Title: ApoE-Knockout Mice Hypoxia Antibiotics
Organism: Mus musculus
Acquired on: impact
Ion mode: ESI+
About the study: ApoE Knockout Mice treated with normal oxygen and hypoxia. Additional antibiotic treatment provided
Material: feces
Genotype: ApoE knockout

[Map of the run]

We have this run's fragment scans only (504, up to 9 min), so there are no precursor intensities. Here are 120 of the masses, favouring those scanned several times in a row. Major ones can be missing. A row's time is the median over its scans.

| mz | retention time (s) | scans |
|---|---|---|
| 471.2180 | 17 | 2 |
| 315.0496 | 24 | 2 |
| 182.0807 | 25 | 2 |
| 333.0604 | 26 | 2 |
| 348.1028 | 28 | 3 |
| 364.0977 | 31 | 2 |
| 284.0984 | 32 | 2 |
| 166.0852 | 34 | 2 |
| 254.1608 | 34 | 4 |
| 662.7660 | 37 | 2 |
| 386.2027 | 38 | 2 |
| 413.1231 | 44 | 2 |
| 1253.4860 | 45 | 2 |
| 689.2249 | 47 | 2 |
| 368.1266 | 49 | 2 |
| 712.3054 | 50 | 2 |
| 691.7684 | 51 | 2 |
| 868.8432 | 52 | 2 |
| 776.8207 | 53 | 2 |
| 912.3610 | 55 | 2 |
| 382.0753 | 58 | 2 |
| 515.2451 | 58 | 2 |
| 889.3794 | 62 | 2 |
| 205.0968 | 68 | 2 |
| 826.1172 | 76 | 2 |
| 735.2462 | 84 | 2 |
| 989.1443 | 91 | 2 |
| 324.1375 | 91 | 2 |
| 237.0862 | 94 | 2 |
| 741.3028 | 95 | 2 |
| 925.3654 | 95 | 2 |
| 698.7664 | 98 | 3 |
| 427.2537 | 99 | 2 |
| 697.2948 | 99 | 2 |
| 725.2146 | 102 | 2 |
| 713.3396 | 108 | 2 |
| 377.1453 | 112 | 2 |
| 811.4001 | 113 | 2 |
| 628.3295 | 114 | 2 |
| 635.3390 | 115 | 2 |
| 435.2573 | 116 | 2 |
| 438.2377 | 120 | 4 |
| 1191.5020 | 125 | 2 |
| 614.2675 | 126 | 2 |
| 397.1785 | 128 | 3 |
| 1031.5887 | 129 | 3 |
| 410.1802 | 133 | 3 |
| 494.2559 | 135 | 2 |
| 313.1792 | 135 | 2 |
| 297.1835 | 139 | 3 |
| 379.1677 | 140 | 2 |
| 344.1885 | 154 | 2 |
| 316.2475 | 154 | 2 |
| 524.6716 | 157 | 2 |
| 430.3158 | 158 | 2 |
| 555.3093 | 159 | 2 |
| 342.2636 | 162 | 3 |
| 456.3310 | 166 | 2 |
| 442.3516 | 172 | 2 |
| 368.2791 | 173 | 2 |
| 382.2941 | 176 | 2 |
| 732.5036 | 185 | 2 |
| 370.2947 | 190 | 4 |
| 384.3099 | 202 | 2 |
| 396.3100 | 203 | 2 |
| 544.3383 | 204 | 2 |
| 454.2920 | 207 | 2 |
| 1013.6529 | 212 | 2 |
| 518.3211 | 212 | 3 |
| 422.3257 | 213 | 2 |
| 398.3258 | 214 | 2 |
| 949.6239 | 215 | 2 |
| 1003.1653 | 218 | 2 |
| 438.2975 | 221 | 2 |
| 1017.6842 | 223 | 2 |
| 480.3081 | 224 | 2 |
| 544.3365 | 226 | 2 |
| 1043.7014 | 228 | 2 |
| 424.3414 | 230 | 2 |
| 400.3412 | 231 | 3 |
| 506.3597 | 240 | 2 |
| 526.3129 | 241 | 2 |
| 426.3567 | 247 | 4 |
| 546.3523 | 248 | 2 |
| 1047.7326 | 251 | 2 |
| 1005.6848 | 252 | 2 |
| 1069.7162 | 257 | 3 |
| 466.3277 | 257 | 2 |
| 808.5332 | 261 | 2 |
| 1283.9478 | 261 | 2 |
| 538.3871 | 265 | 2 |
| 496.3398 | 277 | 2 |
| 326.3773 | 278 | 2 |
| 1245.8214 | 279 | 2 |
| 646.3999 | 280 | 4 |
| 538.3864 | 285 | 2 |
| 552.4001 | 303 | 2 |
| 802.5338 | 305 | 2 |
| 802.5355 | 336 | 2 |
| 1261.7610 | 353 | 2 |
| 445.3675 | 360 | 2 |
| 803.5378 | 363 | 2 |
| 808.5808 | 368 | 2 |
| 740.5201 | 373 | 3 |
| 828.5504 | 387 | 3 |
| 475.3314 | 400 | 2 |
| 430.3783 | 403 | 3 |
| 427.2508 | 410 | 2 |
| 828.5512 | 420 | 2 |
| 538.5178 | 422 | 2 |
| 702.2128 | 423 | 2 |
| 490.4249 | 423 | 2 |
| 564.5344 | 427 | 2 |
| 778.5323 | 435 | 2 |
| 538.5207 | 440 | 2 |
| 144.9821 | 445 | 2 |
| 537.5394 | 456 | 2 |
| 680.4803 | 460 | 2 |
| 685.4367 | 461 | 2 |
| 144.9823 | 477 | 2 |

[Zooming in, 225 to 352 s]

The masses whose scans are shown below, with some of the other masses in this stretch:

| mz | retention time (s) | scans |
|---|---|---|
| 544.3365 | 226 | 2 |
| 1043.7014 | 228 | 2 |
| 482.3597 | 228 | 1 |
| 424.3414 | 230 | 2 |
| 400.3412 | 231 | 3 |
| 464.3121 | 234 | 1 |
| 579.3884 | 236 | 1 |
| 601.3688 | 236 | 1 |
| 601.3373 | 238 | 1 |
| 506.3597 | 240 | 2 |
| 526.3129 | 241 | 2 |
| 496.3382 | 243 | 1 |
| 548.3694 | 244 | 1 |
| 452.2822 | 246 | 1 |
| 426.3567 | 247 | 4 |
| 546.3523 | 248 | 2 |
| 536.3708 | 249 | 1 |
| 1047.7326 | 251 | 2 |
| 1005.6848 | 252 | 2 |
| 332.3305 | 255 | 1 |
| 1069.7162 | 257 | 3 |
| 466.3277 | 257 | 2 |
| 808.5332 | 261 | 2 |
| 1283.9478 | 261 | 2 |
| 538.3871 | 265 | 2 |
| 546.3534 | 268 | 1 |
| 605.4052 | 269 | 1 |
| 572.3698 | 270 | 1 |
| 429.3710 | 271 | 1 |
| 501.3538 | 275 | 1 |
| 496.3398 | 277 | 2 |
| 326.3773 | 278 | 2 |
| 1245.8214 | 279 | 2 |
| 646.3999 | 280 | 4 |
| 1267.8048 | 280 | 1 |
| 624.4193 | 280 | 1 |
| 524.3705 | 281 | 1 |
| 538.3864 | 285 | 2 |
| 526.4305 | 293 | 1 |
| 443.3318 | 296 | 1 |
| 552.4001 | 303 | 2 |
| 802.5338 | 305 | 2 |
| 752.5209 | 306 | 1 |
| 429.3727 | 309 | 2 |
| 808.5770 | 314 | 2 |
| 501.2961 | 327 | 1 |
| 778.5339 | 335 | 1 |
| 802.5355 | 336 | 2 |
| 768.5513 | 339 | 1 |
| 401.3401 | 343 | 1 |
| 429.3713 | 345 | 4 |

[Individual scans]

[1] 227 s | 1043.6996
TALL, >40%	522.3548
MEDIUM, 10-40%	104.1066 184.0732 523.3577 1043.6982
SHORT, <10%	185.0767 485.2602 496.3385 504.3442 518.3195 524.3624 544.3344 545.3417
Ion formula C52H105N2O14P2+; adduct and structure open. Much of the strong signal is not assigned to this ion.

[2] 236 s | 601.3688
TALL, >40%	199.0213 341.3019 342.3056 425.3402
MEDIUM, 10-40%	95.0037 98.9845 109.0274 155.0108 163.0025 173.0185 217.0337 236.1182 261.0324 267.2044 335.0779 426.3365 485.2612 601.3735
C33H54NaO8+; most likely C33H54O8 as [M+Na]+. No structure assigned. A better scan would help confirm this.
Peak assignments:
  109.0274 = C6H5O2+
  199.0213 = C6H8NaO6+
  217.0337 = C8H9O7+
  236.1182 = C17H16O+•
  341.3019 = C21H41O3+
  425.3402 = C29H45O2+
  601.3735 = C33H54NaO8+ precursor

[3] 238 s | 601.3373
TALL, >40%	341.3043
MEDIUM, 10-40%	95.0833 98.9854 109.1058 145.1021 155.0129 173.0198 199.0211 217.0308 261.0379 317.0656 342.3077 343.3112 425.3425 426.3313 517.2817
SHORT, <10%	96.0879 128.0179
Tentatively the lipid LPI 18:0 (C27H53O12P, [M+H]+). A better scan would help confirm this.
Peak assignments:
  173.0198 = C3H10O6P+
  261.0379 = C13H9O6+
  341.3043 = C21H41O3+

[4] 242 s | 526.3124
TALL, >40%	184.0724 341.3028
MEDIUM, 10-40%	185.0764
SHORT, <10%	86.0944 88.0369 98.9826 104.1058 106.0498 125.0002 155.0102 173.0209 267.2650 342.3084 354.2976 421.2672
Tentatively the lipid LPS 18:0 (C24H48NO9P, [M+H]+).
Peak assignments:
  104.1058 = C5H14NO+
  125.0002 = C2H6O4P+
  155.0102 = C3H8O5P+
  173.0209 = C3H10O6P+
  184.0724 = C5H15NO4P+
  341.3028 = C21H41O3+
  354.2976 = C21H40NO3+

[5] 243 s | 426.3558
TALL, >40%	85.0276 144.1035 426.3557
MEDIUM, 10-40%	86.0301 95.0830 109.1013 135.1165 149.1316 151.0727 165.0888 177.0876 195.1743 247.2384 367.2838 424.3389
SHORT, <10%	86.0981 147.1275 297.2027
Ion formula probably C25H48NO4+.

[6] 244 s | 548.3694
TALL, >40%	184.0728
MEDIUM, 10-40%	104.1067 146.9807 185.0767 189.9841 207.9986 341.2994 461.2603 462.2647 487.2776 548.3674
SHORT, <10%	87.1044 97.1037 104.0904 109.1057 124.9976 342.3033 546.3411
Tentatively the lipid LPC 20:2 (C28H54NO7P, [M+H]+).
Peak assignments:
  104.1067 = C5H14NO+
  184.0728 = C5H15NO4P+
  207.9986 = C5H7NO6P+
  548.3674 = C28H55NO7P+ precursor

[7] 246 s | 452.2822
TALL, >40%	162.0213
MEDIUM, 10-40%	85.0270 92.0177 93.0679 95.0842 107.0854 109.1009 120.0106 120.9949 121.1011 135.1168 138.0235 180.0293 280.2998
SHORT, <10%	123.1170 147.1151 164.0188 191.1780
[M+H]+ of C25H41NO4S; best candidate, uncertain: CC(=O)NC(CS(=O)CC=C(C)CCC=C(C)CCC=C(C)CCC=C(C)C)C(=O)O.
Possible structures for C25H41NO4S [M+H]+ (probability):
  0.53 CC(=O)NC(CS(=O)CC=C(C)CCC=C(C)CCC=C(C)CCC=C(C)C)C(=O)O
  0.47 not listed
Peak assignments:
  85.0270 = C4H5O2+
  95.0842 = C7H11+
  107.0854 = C8H11+
  109.1009 = C8H13+
  120.0106 = C3H6NO2S+
  120.9949 = C3H5O3S+
  121.1011 = C9H13+
  123.1170 = C9H15+
  135.1168 = C10H15+
  147.1151 = C11H15+
  162.0213 = C5H8NO3S+
  180.0293 = C8H6NO4+
  191.1780 = C14H23+
  280.2998 = C19H38N+

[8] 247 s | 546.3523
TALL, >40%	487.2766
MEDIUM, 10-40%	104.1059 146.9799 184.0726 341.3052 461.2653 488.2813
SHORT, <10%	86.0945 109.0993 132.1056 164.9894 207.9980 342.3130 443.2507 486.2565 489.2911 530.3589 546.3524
Tentatively the lipid LPC 18:0 (C26H54NO7P, [M+Na]+).
Peak assignments:
  104.1059 = C5H14NO+
  207.9980 = C3H8NNaO6P+
  443.2507 = C21H41NaO6P+
  487.2766 = C23H45NaO7P+
  489.2911 = C23H47NaO7P+
  546.3524 = C26H54NNaO7P+ precursor

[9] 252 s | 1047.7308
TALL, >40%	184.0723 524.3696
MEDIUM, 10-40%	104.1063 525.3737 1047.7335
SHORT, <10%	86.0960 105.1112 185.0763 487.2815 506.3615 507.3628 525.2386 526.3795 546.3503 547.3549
Elutes with scan 8, and together they fit one molecule, C26H54NO7P, as [M+Na]+ there and [2M+H]+ here. So this ion is probably C52H109N2O14P2+.

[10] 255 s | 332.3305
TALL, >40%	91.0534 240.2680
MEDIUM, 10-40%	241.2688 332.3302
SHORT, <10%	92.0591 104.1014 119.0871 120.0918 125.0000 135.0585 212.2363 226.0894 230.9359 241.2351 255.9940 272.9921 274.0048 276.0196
Ion formula C23H42N+; adduct and structure open. A better scan would help confirm this.
Peak assignments:
  91.0534 = C7H7+
  212.2363 = C14H30N+
  240.2680 = C16H34N+
  332.3302 = C23H42N+ precursor

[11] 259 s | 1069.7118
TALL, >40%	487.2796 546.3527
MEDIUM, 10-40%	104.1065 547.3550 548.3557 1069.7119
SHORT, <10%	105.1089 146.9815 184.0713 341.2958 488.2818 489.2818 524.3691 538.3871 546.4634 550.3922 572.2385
Ion formula C52H108N2NaO14P2+; adduct and structure open. Much of the strong signal is not assigned to this ion.

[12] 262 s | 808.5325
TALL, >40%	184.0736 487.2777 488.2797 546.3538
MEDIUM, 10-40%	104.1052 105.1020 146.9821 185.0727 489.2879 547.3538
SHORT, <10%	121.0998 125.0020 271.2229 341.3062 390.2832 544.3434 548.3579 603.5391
Low-mass fragments fit 121.0998 C9H13+, 105.1020 C4H13N2O+. Formula: undetermined. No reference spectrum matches.

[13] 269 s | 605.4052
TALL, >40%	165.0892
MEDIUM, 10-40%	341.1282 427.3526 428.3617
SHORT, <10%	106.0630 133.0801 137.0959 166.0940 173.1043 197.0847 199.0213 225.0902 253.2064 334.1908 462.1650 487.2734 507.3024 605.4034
Ion formula probably C35H57O8+.
Peak assignments:
  137.0959 = C9H13O+
  165.0892 = C10H13O2+
  225.0902 = C15H13O2+
  427.3526 = C29H47O2+
  428.3617 = C29H48O2+•
  605.4034 = C35H57O8+ precursor

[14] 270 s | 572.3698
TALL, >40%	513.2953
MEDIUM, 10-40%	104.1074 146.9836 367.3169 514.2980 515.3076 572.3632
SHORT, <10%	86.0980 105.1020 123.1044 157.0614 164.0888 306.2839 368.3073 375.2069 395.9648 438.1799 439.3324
Tentatively the lipid LPC 20:1 (C28H56NO7P, [M+Na]+).
Peak assignments:
  104.1074 = C5H14NO+
  146.9836 = C4H4O4P+
  439.3324 = C26H48O3P+
  513.2953 = C25H47NaO7P+
  515.3076 = C25H49NaO7P+
  572.3632 = C28H56NNaO7P+ precursor

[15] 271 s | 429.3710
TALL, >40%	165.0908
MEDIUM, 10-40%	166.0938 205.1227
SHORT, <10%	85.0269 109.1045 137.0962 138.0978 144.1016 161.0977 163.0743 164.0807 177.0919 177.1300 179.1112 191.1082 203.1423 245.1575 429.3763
Ion formula C29H49O2+; adduct and structure open. A better scan would help confirm this.
Peak assignments:
  85.0269 = C4H5O2+
  137.0962 = C9H13O+
  163.0743 = C10H11O2+
  165.0908 = C10H13O2+

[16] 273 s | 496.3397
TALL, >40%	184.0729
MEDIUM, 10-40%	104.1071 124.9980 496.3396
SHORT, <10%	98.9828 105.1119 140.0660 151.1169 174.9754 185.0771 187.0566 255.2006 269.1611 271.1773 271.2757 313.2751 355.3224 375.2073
Ion formula C24H51NO7P+; adduct and structure open. A better scan would help confirm this.
Peak assignments:
  98.9828 = H4O4P+
  104.1071 = C5H14NO+
  184.0729 = C5H15NO4P+
  496.3396 = C24H51NO7P+ precursor

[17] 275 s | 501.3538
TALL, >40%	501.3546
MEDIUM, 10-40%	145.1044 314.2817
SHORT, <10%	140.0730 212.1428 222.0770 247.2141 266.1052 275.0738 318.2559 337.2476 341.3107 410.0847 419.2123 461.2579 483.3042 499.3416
Ion formula probably C29H50NaO5+. Another ion of the same compound would help confirm this.

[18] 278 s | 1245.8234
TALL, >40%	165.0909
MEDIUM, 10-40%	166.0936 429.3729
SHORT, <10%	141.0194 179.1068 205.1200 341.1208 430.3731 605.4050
Ion formula probably C70H117O18+.
Peak assignments:
  165.0909 = C10H13O2+
  341.1208 = C16H21O8+
  429.3729 = C29H49O2+

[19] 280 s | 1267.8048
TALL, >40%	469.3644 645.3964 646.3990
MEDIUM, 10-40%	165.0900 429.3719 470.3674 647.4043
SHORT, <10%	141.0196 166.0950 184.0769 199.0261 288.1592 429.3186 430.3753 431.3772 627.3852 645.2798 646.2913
Ion formula C70H116NaO18+; adduct and structure open. Much of the strong signal is not assigned to this ion.

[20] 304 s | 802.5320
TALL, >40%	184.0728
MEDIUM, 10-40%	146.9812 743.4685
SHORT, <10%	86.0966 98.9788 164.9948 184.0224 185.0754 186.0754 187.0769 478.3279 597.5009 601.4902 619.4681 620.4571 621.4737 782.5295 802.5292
Probably PC 38:8, C46H76NO8P, as [M+H]+. A better scan would help confirm this.
Peak assignments:
  184.0728 = C5H15NO4P+
  802.5292 = C46H77NO8P+ precursor

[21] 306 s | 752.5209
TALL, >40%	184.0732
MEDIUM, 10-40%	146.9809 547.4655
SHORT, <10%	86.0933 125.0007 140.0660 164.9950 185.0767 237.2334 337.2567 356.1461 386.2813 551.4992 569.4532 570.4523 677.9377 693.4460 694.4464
Ion formula probably C42H75NO8P+. The call may need more than this one scan.
Peak assignments:
  184.0732 = C5H15NO4P+
  693.4460 = C39H66O8P+

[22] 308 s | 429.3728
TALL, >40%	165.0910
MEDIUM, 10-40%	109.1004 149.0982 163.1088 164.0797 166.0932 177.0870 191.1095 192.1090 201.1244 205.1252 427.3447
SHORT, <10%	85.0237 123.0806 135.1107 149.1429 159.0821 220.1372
Ion formula C29H49O2+; adduct and structure open. Much of the strong signal is not assigned to this ion.

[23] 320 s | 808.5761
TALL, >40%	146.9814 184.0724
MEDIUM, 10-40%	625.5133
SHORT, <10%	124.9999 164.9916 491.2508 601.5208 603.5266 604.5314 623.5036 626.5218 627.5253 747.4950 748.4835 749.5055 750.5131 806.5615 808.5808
Ion formula probably C44H84NNaO8P+. Likely class: Glycerophospholipids. A better scan would help confirm this.
Peak assignments:
  146.9814 = C2H5NaO4P+
  164.9916 = C2H7NaO5P+
  623.5036 = C41H67O4+
  749.5055 = C41H75NaO8P+
  808.5808 = C44H84NNaO8P+ precursor

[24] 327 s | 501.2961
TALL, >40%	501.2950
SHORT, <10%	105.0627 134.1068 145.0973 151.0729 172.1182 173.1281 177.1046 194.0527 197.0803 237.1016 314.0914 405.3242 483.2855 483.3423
Ion formula probably C24H47NaO7P+. Another ion of the same compound would help confirm this.
Peak assignments:
  151.0729 = C7H12NaO2+
  197.0803 = C10H13O4+
  501.2950 = C24H47NaO7P+ precursor

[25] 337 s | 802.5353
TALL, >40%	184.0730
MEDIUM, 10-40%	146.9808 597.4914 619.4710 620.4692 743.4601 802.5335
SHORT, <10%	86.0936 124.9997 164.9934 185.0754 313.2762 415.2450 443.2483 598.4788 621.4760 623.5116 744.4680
C46H77NO8P+; most likely C46H76NO8P as [M+H]+. No structure assigned.
Peak assignments:
  124.9997 = C2H6O4P+
  184.0730 = C5H15NO4P+
  619.4710 = C41H63O4+
  743.4601 = C43H68O8P+
  802.5335 = C46H77NO8P+ precursor

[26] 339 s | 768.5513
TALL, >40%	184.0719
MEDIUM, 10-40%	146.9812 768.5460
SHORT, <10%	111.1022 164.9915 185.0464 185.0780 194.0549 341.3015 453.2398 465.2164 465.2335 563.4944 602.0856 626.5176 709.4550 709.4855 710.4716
Ion formula probably C43H79NO8P+.
Peak assignments:
  184.0719 = C5H15NO4P+
  768.5460 = C43H79NO8P+ precursor

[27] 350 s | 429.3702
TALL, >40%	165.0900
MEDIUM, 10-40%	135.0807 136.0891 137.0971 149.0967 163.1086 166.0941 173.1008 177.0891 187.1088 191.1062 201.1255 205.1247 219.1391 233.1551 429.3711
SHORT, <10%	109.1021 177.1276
Ion formula probably C29H49O2+.

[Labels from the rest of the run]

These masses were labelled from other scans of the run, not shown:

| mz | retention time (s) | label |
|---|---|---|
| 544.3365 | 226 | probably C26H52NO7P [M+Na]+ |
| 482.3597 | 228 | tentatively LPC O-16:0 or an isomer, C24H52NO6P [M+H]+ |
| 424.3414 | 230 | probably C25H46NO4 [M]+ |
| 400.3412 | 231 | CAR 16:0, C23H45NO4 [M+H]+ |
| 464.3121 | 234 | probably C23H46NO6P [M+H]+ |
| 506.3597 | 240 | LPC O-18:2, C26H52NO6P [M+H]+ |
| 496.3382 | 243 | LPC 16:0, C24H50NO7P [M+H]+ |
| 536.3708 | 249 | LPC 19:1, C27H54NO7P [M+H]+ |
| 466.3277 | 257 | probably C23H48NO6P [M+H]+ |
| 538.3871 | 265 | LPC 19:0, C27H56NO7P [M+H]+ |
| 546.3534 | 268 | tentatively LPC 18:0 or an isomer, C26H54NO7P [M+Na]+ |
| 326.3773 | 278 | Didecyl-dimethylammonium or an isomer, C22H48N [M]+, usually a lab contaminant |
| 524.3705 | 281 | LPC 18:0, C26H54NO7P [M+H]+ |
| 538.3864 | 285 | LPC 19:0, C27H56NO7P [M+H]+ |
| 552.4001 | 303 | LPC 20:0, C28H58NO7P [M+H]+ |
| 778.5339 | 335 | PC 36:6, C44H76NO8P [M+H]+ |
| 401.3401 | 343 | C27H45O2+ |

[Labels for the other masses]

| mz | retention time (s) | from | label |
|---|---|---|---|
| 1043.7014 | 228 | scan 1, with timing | probably [2M+H]+ of the molecule that gives 544.3365 (C26H52NO7P) |
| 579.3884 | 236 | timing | probably [M+H]+ of the molecule that gives 601.3688 (C33H54O8) |
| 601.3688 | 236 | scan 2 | probably C33H54O8 [M+Na]+ |
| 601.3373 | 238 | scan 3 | tentatively LPI 18:0, C27H53O12P [M+H]+ |
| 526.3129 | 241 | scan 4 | tentatively LPS 18:0, C24H48NO9P [M+H]+ |
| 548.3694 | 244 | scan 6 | tentatively LPC 20:2, C28H54NO7P [M+H]+ |
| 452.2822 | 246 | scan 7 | tentatively CC(=O)NC(CS(=O)CC=C(C)CCC=C(C)CCC=C(C)CCC=C(C)C)C(=O)O, C25H41NO4S [M+H]+ |
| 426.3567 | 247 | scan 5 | tentatively C25H48NO4+ |
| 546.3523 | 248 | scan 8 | tentatively LPC 18:0, C26H54NO7P [M+Na]+ |
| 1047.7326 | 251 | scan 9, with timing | probably [2M+H]+ of the molecule that gives 546.3523 (tentatively LPC 18:0) |
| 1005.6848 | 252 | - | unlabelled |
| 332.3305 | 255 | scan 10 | probably C23H42N+ |
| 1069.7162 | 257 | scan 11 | probably C52H108N2NaO14P2+ (the spectrum may be mixed) |
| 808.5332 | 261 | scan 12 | unlabelled |
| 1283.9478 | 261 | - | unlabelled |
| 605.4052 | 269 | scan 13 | tentatively C35H57O8+ |
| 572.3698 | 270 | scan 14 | tentatively LPC 20:1, C28H56NO7P [M+Na]+ |
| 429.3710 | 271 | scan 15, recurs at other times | probably C29H49O2+ (perhaps background, or a peak's tail) |
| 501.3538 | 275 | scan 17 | tentatively C29H50NaO5+ |
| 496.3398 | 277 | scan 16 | probably C24H51NO7P+ |
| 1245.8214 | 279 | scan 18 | tentatively C70H117O18+ |
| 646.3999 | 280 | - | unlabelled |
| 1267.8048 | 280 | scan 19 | probably C70H116NaO18+ (the spectrum may be mixed) |
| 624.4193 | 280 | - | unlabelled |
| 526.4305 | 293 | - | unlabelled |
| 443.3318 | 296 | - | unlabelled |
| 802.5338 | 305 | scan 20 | likely PC 38:8, C46H76NO8P [M+H]+ |
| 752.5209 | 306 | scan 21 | tentatively C42H75NO8P+ |
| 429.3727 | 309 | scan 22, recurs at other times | probably C29H49O2+ (the spectrum may be mixed) (perhaps background, or a peak's tail) |
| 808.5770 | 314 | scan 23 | tentatively C44H84NNaO8P+ |
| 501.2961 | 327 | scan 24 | tentatively C24H47NaO7P+ |
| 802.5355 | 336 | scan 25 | probably C46H76NO8P [M+H]+ |
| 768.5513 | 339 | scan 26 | tentatively C43H79NO8P+ |
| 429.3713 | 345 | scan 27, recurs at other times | tentatively C29H49O2+ (perhaps background, or a peak's tail) |

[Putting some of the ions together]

- At 226 s, 2 masses probably come from one molecule, C26H52NO7P: 544.3365 [M+Na]+ and 1043.7014 [2M+H]+.
- At 236 s, 2 masses probably come from one molecule, C33H54O8: 601.3688 [M+Na]+ and 579.3884 [M+H]+.
- At 248 s, 2 masses probably come from one molecule, tentatively LPC 18:0 (C26H54NO7P): 546.3523 [M+Na]+ and 1047.7326 [2M+H]+.